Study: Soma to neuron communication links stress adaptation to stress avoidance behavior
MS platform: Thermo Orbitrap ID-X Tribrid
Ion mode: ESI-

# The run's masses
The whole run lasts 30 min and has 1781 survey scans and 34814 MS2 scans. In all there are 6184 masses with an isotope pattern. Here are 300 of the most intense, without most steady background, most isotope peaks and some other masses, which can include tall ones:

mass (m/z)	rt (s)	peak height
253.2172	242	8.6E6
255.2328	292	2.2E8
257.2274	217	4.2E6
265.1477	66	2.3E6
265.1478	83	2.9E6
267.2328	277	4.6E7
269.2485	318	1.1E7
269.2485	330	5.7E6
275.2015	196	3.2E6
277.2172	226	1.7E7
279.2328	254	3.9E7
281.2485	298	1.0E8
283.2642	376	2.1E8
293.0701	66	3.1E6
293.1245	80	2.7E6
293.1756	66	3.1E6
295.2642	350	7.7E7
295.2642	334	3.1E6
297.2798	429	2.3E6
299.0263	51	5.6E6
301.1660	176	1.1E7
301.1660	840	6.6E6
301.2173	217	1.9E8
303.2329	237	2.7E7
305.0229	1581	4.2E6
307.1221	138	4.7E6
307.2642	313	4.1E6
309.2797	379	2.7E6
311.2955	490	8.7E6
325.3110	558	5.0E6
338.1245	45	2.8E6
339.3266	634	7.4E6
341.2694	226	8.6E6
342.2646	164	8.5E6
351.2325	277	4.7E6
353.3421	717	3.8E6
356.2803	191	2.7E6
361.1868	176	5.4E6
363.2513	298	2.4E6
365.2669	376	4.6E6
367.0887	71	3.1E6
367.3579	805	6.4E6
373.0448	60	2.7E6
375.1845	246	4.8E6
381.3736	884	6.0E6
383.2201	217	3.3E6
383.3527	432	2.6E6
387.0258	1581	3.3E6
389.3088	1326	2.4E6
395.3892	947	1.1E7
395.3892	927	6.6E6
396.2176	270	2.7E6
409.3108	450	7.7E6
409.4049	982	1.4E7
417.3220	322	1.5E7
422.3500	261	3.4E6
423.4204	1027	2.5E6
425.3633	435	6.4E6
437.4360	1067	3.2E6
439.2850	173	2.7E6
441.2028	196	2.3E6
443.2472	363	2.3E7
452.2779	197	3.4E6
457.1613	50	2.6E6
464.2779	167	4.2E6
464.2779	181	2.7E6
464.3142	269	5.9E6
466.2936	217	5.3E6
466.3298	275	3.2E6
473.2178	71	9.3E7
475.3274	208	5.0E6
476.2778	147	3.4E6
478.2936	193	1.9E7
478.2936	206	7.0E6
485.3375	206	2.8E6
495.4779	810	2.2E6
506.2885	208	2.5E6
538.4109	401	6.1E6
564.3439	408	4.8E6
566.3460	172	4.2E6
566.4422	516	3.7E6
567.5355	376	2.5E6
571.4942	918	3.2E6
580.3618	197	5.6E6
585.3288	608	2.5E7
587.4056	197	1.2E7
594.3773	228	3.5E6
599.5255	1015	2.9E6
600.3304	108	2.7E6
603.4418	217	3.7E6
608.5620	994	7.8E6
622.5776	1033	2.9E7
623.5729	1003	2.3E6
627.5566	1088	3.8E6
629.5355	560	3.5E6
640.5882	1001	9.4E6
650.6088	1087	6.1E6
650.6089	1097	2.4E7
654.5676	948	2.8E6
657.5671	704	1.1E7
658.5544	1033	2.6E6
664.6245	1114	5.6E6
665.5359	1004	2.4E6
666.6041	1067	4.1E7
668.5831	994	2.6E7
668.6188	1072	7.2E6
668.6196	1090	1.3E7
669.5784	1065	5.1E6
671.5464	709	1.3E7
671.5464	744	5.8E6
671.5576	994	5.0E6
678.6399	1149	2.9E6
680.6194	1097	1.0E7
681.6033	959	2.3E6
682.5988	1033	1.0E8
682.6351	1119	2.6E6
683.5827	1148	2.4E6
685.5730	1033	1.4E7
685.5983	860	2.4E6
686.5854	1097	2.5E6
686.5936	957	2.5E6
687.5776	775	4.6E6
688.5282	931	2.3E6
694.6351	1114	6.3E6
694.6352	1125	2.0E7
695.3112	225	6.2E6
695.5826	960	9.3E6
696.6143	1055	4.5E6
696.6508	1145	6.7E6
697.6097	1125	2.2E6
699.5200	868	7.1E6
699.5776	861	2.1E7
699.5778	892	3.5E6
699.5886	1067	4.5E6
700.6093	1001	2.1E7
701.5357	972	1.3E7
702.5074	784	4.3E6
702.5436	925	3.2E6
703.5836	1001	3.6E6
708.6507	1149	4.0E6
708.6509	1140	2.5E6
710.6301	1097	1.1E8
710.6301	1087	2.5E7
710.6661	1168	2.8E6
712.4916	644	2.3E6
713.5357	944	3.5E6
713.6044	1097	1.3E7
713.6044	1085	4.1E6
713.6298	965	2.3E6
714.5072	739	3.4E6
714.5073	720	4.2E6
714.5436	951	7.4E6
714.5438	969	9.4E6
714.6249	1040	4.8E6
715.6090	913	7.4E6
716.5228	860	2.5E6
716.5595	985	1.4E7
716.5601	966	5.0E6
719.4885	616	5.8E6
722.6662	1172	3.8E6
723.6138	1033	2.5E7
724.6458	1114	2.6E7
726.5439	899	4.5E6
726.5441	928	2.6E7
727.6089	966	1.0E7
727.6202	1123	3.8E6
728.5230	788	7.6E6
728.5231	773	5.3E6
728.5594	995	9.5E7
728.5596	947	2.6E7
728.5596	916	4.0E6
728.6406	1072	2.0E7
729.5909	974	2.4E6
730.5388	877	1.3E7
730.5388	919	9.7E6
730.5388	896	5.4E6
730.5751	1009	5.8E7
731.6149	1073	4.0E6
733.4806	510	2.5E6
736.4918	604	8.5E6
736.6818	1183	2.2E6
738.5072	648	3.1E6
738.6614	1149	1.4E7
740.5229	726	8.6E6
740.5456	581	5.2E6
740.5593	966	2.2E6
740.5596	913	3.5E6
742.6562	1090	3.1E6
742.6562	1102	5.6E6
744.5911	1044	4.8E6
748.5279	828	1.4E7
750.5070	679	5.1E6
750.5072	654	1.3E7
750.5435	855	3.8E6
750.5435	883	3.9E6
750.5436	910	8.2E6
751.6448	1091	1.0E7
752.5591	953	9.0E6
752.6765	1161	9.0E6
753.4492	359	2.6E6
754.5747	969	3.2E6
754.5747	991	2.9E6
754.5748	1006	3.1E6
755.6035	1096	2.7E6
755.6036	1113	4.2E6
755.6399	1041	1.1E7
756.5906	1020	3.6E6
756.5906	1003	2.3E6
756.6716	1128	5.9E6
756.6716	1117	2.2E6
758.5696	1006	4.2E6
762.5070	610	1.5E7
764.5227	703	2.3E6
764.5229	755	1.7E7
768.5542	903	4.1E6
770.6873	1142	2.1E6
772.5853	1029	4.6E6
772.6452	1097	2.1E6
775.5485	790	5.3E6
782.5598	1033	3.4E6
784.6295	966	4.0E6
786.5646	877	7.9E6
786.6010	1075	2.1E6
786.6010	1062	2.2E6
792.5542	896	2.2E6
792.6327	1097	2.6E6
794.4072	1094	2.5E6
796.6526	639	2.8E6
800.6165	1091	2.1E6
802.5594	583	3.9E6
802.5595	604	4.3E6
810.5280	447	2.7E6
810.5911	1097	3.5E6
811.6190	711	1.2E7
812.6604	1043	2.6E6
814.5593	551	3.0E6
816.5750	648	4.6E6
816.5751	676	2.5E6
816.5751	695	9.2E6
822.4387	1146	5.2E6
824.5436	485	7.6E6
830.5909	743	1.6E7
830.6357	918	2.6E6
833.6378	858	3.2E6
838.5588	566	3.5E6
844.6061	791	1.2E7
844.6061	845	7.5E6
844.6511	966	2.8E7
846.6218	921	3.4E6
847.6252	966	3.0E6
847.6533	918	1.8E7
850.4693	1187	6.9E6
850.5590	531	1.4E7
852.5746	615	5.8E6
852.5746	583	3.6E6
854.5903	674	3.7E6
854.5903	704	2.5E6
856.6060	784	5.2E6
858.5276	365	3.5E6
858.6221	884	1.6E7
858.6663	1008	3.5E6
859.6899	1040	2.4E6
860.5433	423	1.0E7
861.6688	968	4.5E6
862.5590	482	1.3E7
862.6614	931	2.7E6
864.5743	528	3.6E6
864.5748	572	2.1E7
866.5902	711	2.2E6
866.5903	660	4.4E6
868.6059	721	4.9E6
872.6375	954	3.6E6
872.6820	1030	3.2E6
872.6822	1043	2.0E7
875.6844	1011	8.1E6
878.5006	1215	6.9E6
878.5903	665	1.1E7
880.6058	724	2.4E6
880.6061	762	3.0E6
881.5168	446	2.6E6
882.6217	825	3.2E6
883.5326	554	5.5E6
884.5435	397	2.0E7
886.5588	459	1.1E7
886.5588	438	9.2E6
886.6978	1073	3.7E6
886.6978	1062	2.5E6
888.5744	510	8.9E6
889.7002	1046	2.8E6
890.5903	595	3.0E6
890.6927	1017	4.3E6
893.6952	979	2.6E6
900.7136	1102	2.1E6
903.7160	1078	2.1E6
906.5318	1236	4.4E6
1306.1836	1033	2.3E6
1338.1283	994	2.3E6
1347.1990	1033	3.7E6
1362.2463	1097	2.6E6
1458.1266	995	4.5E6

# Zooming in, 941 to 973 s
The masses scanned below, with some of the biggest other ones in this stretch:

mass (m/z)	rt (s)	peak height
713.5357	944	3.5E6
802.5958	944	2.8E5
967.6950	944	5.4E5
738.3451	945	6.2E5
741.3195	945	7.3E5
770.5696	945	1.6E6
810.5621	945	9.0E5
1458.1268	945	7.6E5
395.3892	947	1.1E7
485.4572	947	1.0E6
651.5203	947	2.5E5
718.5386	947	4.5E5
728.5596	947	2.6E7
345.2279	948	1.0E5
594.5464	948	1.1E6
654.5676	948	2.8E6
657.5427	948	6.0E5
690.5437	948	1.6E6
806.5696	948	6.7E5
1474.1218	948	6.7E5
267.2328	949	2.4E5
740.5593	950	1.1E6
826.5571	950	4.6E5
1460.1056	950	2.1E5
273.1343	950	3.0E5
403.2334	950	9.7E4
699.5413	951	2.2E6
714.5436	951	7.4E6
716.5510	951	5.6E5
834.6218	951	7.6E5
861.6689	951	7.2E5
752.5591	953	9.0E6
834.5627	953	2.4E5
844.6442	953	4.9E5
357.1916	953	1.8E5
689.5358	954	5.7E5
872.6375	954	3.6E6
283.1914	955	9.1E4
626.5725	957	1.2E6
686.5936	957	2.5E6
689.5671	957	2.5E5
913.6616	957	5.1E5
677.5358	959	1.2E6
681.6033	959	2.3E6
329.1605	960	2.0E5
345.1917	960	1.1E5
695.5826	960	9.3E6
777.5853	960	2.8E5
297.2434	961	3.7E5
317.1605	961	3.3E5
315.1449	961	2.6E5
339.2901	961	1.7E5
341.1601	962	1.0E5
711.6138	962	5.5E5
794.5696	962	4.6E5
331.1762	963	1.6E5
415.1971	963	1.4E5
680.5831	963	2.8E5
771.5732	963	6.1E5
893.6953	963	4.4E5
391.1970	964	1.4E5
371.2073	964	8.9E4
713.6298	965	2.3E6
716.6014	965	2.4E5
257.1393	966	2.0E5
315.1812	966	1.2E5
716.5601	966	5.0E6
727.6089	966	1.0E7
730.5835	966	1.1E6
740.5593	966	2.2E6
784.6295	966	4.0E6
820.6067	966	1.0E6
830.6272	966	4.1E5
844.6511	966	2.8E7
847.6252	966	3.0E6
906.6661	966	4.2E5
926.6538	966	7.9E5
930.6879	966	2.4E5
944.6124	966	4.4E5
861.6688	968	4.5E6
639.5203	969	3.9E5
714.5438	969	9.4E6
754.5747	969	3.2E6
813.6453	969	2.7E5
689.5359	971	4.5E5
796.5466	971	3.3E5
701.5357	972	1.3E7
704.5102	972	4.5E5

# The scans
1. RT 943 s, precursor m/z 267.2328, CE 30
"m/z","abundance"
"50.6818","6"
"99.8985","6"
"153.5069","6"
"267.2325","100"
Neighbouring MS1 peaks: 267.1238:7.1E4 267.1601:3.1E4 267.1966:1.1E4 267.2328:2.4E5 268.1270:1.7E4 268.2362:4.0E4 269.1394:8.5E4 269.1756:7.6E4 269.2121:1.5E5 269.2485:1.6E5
Tentative composition C17H31O2-. This scan alone may not settle the call.

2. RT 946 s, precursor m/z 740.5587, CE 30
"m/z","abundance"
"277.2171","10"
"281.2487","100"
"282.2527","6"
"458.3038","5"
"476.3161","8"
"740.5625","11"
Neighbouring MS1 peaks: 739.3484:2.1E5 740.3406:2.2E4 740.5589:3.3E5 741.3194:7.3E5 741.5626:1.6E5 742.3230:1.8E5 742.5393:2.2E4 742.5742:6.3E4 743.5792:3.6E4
Tentative composition C42H79NO7P-.
Assigned peaks: m/z 277.2171 C18H29O2- | m/z 281.2487 C18H33O2- | m/z 458.3038 C24H45NO5P- | m/z 740.5625 precursor

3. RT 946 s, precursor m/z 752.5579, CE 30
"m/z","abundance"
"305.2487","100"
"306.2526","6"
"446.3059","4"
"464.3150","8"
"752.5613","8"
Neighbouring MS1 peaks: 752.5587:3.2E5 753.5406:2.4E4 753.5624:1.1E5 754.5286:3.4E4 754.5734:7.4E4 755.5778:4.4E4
C43H79NO7P-; most likely C43H80NO7P as [M-H]-. No structure assigned.
Assigned peaks: m/z 305.2487 C20H33O2- | m/z 464.3150 C23H47NO6P- | m/z 752.5613 precursor

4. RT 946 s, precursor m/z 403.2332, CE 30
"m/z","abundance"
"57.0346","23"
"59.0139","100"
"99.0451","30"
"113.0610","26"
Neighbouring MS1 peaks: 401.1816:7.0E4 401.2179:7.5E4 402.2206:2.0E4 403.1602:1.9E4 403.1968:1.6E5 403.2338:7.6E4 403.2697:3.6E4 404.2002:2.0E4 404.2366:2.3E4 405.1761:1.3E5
Composition C20H35O8-; not identified further.
Assigned peaks: m/z 57.0346 C3H5O- | m/z 59.0139 C2H3O2- | m/z 99.0451 C5H7O2- | m/z 113.0610 C6H9O2-

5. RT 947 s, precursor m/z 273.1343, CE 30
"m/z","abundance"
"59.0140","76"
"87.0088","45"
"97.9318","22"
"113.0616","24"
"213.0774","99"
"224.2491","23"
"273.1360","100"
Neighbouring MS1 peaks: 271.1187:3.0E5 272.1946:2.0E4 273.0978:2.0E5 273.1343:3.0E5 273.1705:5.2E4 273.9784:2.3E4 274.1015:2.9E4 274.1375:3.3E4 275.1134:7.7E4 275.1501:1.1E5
Composition C13H21O6-; not identified further.
Assigned peaks: m/z 59.0140 C2H3O2- | m/z 87.0088 C3H3O3- | m/z 113.0616 C6H9O2- | m/z 213.0774 C10H13O5- (loss of C3H8O) | m/z 273.1360 precursor

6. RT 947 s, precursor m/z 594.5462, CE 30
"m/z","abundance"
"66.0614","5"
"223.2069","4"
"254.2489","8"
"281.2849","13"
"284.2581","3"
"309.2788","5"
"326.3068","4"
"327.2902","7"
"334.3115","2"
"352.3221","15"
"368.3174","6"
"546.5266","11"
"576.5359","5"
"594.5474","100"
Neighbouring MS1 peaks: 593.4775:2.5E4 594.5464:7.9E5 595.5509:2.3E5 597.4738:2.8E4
Composition C37H72NO4-; not identified further.
Assigned peaks: m/z 223.2069 C15H27O- | m/z 254.2489 C16H32NO- | m/z 281.2849 C19H37O- | m/z 326.3068 C20H40NO2- | m/z 327.2902 C20H39O3- | m/z 334.3115 C22H40NO- | m/z 352.3221 C22H42NO2- | m/z 368.3174 C22H42NO3- | m/z 546.5266 C36H68NO2- (loss of CH4O2) | m/z 576.5359 C37H70NO3- (loss of H2O) | m/z 594.5474 precursor

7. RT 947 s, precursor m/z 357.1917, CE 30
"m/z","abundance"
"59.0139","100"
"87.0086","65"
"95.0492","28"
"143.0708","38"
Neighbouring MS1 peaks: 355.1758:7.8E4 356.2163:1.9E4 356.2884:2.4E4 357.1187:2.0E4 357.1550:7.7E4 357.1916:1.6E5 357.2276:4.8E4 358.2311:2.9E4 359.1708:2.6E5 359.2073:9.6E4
Composition C18H29O7-; not identified further.
Assigned peaks: m/z 59.0139 C2H3O2- | m/z 87.0086 C3H3O3- | m/z 143.0708 C7H11O3-

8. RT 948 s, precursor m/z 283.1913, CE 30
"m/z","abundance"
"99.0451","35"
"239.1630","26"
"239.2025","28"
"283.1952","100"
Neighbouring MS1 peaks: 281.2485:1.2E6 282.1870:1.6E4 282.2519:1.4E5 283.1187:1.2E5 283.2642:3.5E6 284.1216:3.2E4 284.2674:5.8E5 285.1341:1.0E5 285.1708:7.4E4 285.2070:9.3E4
Composition C16H27O4-; not identified further.
Assigned peaks: m/z 99.0451 C5H7O2- | m/z 239.2025 C15H27O2- (loss of CO2)

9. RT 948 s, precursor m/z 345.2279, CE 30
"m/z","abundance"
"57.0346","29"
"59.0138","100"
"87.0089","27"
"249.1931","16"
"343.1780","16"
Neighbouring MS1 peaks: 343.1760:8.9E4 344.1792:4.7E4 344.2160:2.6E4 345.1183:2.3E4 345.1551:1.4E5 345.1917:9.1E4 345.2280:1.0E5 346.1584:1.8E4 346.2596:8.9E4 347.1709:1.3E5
Composition C18H33O6-; not identified further.
Assigned peaks: m/z 57.0346 C3H5O- | m/z 59.0138 C2H3O2- | m/z 87.0089 C3H3O3-

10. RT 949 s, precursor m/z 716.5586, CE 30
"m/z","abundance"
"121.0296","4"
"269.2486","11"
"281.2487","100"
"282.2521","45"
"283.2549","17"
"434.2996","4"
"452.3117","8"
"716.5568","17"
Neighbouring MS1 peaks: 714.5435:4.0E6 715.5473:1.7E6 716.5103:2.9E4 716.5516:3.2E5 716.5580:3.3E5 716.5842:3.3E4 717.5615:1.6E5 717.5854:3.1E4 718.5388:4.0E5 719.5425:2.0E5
C40H79NO7P-; most likely C40H80NO7P as [M-H]-. No structure assigned. Likely class: Glycerophospholipids.
Assigned peaks: m/z 121.0296 C7H5O2- | m/z 269.2486 C17H33O2- | m/z 281.2487 C18H33O2- | m/z 716.5568 precursor

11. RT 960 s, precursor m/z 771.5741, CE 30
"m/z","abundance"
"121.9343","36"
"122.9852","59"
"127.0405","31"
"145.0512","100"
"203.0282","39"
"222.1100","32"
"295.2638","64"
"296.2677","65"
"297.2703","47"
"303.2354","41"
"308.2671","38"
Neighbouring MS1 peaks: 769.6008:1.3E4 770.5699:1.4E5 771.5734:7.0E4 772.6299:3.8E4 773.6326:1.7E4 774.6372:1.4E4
Composition C43H81NO8P-; not identified further. The selected precursor is its M+1 isotope peak.

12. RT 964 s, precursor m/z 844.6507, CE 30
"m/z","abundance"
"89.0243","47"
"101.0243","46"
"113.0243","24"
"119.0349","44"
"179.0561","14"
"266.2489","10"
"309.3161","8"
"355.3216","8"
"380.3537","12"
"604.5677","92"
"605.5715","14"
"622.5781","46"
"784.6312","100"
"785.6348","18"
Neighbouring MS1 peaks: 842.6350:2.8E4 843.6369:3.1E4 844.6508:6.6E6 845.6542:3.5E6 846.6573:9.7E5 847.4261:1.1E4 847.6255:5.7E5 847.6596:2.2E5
C47H90NO11-; most likely C45H87NO9 as [M+CH3COO]-. No structure assigned.
Assigned peaks: m/z 89.0243 C3H5O3- | m/z 101.0243 C4H5O3- | m/z 113.0243 C5H5O3- | m/z 119.0349 C4H7O4- | m/z 179.0561 C6H11O6- | m/z 266.2489 C17H32NO- | m/z 309.3161 C21H41O- | m/z 355.3216 C22H43O3- | m/z 380.3537 C24H46NO2- | m/z 604.5677 C39H74NO3- | m/z 622.5781 C39H76NO4- | m/z 784.6312 C45H86NO9- (loss of C2H4O2)

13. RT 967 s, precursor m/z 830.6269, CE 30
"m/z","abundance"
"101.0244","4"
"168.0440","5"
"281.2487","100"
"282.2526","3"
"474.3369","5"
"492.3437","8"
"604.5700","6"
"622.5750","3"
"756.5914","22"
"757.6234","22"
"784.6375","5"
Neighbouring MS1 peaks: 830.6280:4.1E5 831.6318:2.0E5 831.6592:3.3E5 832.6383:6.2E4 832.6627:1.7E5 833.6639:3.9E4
Composition C46H89NO9P-; not identified further. Likely class: Glycerophospholipids.
Assigned peaks: m/z 168.0440 C4H11NO4P- | m/z 281.2487 C18H33O2- | m/z 756.5914 C43H83NO7P- (loss of C3H6O2)

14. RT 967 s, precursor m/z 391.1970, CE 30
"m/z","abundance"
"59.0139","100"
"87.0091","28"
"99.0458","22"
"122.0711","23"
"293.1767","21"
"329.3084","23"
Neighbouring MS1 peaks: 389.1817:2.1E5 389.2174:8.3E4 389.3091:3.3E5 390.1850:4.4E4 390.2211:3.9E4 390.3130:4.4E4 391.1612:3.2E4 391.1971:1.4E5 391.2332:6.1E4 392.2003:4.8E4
Tentative composition C18H31O9-.
Assigned peaks: m/z 59.0139 C2H3O2- | m/z 87.0091 C3H3O3- | m/z 99.0458 C5H7O2- | m/z 293.1767 C17H25O4-

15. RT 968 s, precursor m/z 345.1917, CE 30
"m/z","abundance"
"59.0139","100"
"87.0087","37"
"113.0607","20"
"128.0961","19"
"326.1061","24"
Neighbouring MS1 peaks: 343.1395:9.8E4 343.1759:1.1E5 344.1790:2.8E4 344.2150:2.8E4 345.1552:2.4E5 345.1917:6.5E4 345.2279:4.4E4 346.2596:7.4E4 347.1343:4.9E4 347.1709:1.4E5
Composition C17H29O7-; not identified further. This scan alone may not settle the call. The spectrum may be mixed.
Assigned peaks: m/z 59.0139 C2H3O2- | m/z 87.0087 C3H3O3- | m/z 113.0607 C6H9O2-

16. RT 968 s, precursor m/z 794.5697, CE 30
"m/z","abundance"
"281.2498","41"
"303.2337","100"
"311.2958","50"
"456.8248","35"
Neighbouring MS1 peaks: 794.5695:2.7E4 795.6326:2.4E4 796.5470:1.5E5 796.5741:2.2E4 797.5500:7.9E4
Tentatively the lipid PE 40:4 (C45H82NO8P, [M-H]-).
Assigned peaks: m/z 303.2337 C20H31O2- | m/z 311.2958 C20H39O2-

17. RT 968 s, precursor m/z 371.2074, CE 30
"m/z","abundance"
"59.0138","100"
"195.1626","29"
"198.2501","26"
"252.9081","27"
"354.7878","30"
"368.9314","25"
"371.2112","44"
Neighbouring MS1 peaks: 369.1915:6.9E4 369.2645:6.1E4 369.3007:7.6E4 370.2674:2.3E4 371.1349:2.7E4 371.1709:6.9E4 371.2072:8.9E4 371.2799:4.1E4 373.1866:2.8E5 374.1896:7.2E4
Composition C19H31O7-; not identified further. This scan alone may not settle the call. The spectrum may be mixed.

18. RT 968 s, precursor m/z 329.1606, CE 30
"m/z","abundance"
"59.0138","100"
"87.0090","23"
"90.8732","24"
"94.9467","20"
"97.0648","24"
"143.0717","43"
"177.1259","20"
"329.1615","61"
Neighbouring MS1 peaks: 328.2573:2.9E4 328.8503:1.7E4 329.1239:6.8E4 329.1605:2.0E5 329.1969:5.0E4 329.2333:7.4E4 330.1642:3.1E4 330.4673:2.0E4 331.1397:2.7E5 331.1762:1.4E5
Tentative composition C16H25O7-. This scan alone may not settle the call. The spectrum may be mixed.
Assigned peaks: m/z 59.0138 C2H3O2- | m/z 87.0090 C3H3O3- | m/z 143.0717 C7H11O3- | m/z 329.1615 precursor

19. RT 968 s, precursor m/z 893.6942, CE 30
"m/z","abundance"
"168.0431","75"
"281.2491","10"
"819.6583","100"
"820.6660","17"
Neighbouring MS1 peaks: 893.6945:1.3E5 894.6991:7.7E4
Tentatively the lipid SM 41:0;O4 (C46H95N2O8P, [M+CH3COO]-).
Assigned peaks: m/z 168.0431 C4H11NO4P- | m/z 281.2491 C18H33O2- | m/z 819.6583 C45H92N2O8P- (loss of C3H6O2)

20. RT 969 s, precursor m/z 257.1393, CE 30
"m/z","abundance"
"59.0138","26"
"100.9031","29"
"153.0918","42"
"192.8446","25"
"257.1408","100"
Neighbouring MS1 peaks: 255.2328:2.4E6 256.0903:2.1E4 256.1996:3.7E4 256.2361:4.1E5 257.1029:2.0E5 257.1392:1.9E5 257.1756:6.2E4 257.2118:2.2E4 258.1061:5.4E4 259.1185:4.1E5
Tentative composition C13H21O5-. The spectrum may be mixed.
Assigned peaks: m/z 59.0138 C2H3O2- | m/z 153.0918 C9H13O2- | m/z 257.1408 precursor

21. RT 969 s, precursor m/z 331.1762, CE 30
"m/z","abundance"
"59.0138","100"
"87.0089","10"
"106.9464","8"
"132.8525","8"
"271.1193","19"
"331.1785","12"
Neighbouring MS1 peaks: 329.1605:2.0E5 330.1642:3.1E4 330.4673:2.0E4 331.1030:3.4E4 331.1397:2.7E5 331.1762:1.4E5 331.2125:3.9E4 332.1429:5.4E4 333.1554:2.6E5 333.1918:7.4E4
Composition C16H27O7-; not identified further.
Assigned peaks: m/z 59.0138 C2H3O2- | m/z 87.0089 C3H3O3- | m/z 271.1193 C13H19O6- (loss of C3H8O) | m/z 331.1785 precursor

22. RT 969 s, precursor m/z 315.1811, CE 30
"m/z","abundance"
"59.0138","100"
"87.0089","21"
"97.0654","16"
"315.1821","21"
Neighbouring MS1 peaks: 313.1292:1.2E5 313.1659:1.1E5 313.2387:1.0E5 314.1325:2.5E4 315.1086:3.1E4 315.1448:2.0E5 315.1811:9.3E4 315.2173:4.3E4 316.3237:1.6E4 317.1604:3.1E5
Composition C16H27O6-; not identified further.
Assigned peaks: m/z 59.0138 C2H3O2- | m/z 87.0089 C3H3O3- | m/z 97.0654 C6H9O- | m/z 315.1821 precursor

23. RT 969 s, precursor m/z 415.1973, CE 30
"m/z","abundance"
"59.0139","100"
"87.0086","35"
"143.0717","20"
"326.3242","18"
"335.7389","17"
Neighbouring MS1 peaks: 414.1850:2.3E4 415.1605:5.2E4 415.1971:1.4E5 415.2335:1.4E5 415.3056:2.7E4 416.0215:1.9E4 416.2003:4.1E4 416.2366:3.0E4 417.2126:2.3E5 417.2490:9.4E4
Tentative composition C20H31O9-. The spectrum may be mixed.
Assigned peaks: m/z 59.0139 C2H3O2- | m/z 87.0086 C3H3O3- | m/z 143.0717 C7H11O3-

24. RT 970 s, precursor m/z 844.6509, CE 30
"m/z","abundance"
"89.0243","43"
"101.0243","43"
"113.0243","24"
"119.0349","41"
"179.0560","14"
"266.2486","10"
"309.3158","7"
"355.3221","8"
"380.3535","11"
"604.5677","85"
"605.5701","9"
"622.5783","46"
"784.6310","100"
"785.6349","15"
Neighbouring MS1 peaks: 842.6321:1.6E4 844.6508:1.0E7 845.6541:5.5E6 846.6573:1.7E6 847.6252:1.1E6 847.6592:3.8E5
C47H90NO11-; most likely C45H87NO9 as [M+CH3COO]-. No structure assigned.
Assigned peaks: m/z 89.0243 C3H5O3- | m/z 101.0243 C4H5O3- | m/z 113.0243 C5H5O3- | m/z 119.0349 C4H7O4- | m/z 179.0560 C6H11O6- | m/z 266.2486 C17H32NO- | m/z 309.3158 C21H41O- | m/z 355.3221 C22H43O3- | m/z 380.3535 C24H46NO2- | m/z 604.5677 C39H74NO3- | m/z 622.5783 C39H76NO4- | m/z 784.6310 C45H86NO9- (loss of C2H4O2)

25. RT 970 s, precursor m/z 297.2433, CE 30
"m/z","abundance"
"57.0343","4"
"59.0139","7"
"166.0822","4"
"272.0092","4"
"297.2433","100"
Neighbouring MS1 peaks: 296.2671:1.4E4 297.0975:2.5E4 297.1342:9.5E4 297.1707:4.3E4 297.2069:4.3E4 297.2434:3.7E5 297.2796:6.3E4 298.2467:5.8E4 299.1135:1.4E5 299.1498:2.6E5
Composition C18H33O3-; not identified further.
Assigned peaks: m/z 57.0343 C3H5O- | m/z 59.0139 C2H3O2- | m/z 297.2433 precursor

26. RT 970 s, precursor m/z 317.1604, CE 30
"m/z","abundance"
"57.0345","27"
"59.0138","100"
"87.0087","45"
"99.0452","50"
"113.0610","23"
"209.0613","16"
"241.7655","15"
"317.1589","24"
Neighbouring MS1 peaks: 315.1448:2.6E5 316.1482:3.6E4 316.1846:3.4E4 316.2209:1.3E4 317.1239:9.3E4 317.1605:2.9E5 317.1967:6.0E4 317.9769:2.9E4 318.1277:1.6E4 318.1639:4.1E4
Composition C15H25O7-; not identified further.
Assigned peaks: m/z 57.0345 C3H5O- | m/z 59.0138 C2H3O2- | m/z 87.0087 C3H3O3- | m/z 99.0452 C5H7O2- | m/z 113.0610 C6H9O2- | m/z 317.1589 precursor

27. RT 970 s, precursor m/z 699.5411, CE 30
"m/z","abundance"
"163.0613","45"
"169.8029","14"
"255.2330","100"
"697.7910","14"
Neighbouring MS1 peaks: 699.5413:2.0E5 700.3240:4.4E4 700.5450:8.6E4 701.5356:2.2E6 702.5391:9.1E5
Tentative composition C40H75O9-. This scan alone may not settle the call.
Assigned peaks: m/z 163.0613 C6H11O5- | m/z 255.2330 C16H31O2-

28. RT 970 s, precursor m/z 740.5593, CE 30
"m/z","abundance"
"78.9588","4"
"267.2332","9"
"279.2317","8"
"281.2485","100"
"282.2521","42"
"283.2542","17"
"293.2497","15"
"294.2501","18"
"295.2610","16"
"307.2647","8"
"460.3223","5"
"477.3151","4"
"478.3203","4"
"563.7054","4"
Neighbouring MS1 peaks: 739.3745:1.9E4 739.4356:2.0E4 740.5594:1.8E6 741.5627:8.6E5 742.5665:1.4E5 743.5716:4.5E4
Tentative composition C42H79NO7P-.
Assigned peaks: m/z 267.2332 C17H31O2- | m/z 281.2485 C18H33O2- | m/z 307.2647 C20H35O2-

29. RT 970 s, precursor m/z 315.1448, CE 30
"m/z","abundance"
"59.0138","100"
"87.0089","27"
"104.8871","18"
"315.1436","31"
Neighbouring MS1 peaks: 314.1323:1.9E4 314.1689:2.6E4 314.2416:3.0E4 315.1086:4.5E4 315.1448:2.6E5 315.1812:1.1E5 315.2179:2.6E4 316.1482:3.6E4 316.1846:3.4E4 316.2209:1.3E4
Composition C15H23O7-; not identified further. This scan alone may not settle the call.
Assigned peaks: m/z 59.0138 C2H3O2- | m/z 87.0089 C3H3O3- | m/z 315.1436 precursor

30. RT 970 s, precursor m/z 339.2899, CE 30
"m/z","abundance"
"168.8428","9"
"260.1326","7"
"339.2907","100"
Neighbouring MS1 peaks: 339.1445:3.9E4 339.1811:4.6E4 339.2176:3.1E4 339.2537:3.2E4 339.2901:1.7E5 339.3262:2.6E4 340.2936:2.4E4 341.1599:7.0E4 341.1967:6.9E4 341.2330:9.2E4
Tentative composition C21H39O3-. This scan alone may not settle the call. The spectrum may be mixed.

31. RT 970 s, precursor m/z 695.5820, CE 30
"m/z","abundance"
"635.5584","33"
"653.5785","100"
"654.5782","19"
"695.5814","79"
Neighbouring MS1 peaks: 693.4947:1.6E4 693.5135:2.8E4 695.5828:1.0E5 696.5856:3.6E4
Tentative composition C42H79O7-. This scan alone may not settle the call.

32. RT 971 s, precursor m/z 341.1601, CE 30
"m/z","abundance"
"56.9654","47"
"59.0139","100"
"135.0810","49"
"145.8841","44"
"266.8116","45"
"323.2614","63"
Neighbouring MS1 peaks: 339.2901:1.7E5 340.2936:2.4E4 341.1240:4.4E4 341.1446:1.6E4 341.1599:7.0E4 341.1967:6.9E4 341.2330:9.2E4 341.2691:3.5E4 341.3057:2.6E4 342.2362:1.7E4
Tentative composition C17H25O7-. The spectrum may be mixed.

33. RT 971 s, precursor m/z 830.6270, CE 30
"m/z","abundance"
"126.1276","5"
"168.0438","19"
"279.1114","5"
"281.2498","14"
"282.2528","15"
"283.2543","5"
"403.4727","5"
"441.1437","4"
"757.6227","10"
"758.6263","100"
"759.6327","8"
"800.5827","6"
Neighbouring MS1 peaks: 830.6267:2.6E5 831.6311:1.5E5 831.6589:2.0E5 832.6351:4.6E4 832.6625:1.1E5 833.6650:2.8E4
Composition C46H89NO9P-; not identified further. This scan alone may not settle the call.

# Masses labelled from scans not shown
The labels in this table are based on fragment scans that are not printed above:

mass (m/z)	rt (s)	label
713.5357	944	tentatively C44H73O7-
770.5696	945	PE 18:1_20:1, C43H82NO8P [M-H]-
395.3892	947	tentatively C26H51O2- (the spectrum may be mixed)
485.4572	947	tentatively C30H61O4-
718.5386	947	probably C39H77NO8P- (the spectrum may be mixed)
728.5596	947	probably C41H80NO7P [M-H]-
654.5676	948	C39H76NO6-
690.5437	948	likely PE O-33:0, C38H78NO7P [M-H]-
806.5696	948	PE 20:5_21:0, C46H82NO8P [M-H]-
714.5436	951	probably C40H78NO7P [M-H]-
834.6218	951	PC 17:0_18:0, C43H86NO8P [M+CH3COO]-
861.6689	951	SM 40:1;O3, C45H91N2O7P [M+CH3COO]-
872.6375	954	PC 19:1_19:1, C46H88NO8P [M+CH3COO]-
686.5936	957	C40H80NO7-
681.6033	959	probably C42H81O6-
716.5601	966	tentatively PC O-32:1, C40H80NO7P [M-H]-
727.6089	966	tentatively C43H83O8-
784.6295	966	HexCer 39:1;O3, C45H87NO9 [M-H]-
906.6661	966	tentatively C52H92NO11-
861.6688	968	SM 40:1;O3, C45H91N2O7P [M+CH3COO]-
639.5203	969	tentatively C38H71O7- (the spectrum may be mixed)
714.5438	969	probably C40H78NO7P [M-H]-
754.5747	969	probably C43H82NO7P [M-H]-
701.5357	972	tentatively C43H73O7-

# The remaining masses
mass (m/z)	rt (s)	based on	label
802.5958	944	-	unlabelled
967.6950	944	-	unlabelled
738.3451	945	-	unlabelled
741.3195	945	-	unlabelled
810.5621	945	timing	probably [M-H+CH3COONa]- of the molecule that gives 728.5596 (C41H80NO7P)
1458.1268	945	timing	probably [2M-H]- of the molecule that gives 728.5596 (C41H80NO7P)
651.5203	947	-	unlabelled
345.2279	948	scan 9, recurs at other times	C18H33O6- (perhaps background, or a peak's tail)
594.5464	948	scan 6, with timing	probably [M-H]- of the molecule that gives 654.5676 (C37H73NO4)
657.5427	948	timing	probably [M+NO3]- of the molecule that gives 654.5676 (C37H73NO4)
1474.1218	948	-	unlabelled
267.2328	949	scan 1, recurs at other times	tentatively C17H31O2- (perhaps background, or a peak's tail)
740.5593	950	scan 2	tentatively C42H79NO7P-
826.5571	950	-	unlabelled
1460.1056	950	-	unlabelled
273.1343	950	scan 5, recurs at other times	C13H21O6- (perhaps background, or a peak's tail)
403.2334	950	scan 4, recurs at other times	C20H35O8- (perhaps background, or a peak's tail)
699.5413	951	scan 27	tentatively C40H75O9-
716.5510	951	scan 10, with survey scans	probably an isotope peak of 714.5436, and not the ion that its scan alone suggests
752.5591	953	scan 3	probably C43H80NO7P [M-H]-
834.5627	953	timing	probably [M-H+CH3COONa]- of the molecule that gives 752.5591 (C43H80NO7P)
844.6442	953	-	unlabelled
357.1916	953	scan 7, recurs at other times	C18H29O7- (perhaps background, or a peak's tail)
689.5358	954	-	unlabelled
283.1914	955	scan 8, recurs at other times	C16H27O4- (perhaps background, or a peak's tail)
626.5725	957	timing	probably [M-H]- of the molecule that gives 686.5936 (C38H77NO5)
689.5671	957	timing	probably [M+NO3]- of the molecule that gives 686.5936 (C38H77NO5)
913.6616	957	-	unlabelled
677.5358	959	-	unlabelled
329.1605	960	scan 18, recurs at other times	tentatively C16H25O7- (the spectrum may be mixed) (perhaps background, or a peak's tail)
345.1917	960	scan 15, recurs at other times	probably C17H29O7- (the spectrum may be mixed) (perhaps background, or a peak's tail)
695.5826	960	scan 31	tentatively C42H79O7-
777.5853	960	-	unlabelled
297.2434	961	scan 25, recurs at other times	C18H33O3- (perhaps background, or a peak's tail)
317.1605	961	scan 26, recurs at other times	C15H25O7- (perhaps background, or a peak's tail)
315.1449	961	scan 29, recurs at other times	probably C15H23O7- (perhaps background, or a peak's tail)
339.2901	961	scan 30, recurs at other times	tentatively C21H39O3- (the spectrum may be mixed) (perhaps background, or a peak's tail)
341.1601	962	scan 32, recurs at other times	tentatively C17H25O7- (the spectrum may be mixed) (perhaps background, or a peak's tail)
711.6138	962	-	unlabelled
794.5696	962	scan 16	tentatively PE 40:4, C45H82NO8P [M-H]-
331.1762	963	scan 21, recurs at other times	C16H27O7- (perhaps background, or a peak's tail)
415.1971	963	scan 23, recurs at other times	tentatively C20H31O9- (the spectrum may be mixed) (perhaps background, or a peak's tail)
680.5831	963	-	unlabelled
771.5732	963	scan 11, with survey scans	probably an isotope peak of 770.5698
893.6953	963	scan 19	tentatively SM 41:0;O4, C46H95N2O8P [M+CH3COO]-
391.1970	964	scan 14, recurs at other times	tentatively C18H31O9- (perhaps background, or a peak's tail)
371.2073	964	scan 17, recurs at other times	probably C19H31O7- (the spectrum may be mixed) (perhaps background, or a peak's tail)
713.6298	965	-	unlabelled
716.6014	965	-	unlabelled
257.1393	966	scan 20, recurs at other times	tentatively C13H21O5- (the spectrum may be mixed) (perhaps background, or a peak's tail)
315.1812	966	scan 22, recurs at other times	C16H27O6- (perhaps background, or a peak's tail)
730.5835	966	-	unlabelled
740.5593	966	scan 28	tentatively C42H79NO7P-
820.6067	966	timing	probably [M+Cl]- of the molecule that gives 784.6295 (HexCer 39:1;O3)
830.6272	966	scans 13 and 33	C46H89NO9P-
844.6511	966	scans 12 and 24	probably C45H87NO9 [M+CH3COO]-
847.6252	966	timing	probably [M+NO3]- of the molecule that gives 784.6295 (HexCer 39:1;O3)
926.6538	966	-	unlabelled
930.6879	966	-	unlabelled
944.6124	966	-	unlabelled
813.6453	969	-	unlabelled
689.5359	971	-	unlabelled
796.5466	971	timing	probably [M-H+CH3COONa]- of the molecule that gives 714.5438 (C40H78NO7P)
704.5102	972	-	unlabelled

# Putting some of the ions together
- At 947 s, 3 masses probably come from one molecule, C41H80NO7P: 728.5596 [M-H]-, 810.5621 [M-H+CH3COONa]- and 1458.1268 [2M-H]-.
- At 948 s, 3 masses probably come from one molecule, C37H73NO4: 654.5676 [M+CH3COO]-, 594.5464 [M-H]- and 657.5427 [M+NO3]-.
- At 953 s, 2 masses probably come from one molecule, C43H80NO7P: 752.5591 [M-H]- and 834.5627 [M-H+CH3COONa]-.
- At 957 s, 3 masses probably come from one molecule, C38H77NO5: 686.5936 [M+CH3COO]-, 626.5725 [M-H]- and 689.5671 [M+NO3]-.
- At 966 s, 3 masses probably come from one molecule, HexCer 39:1;O3 (C45H87NO9): 784.6295 [M-H]-, 820.6067 [M+Cl]- and 847.6252 [M+NO3]-.
- At 969 s, 2 masses probably come from one molecule, C40H78NO7P: 714.5438 [M-H]- and 796.5466 [M-H+CH3COONa]-.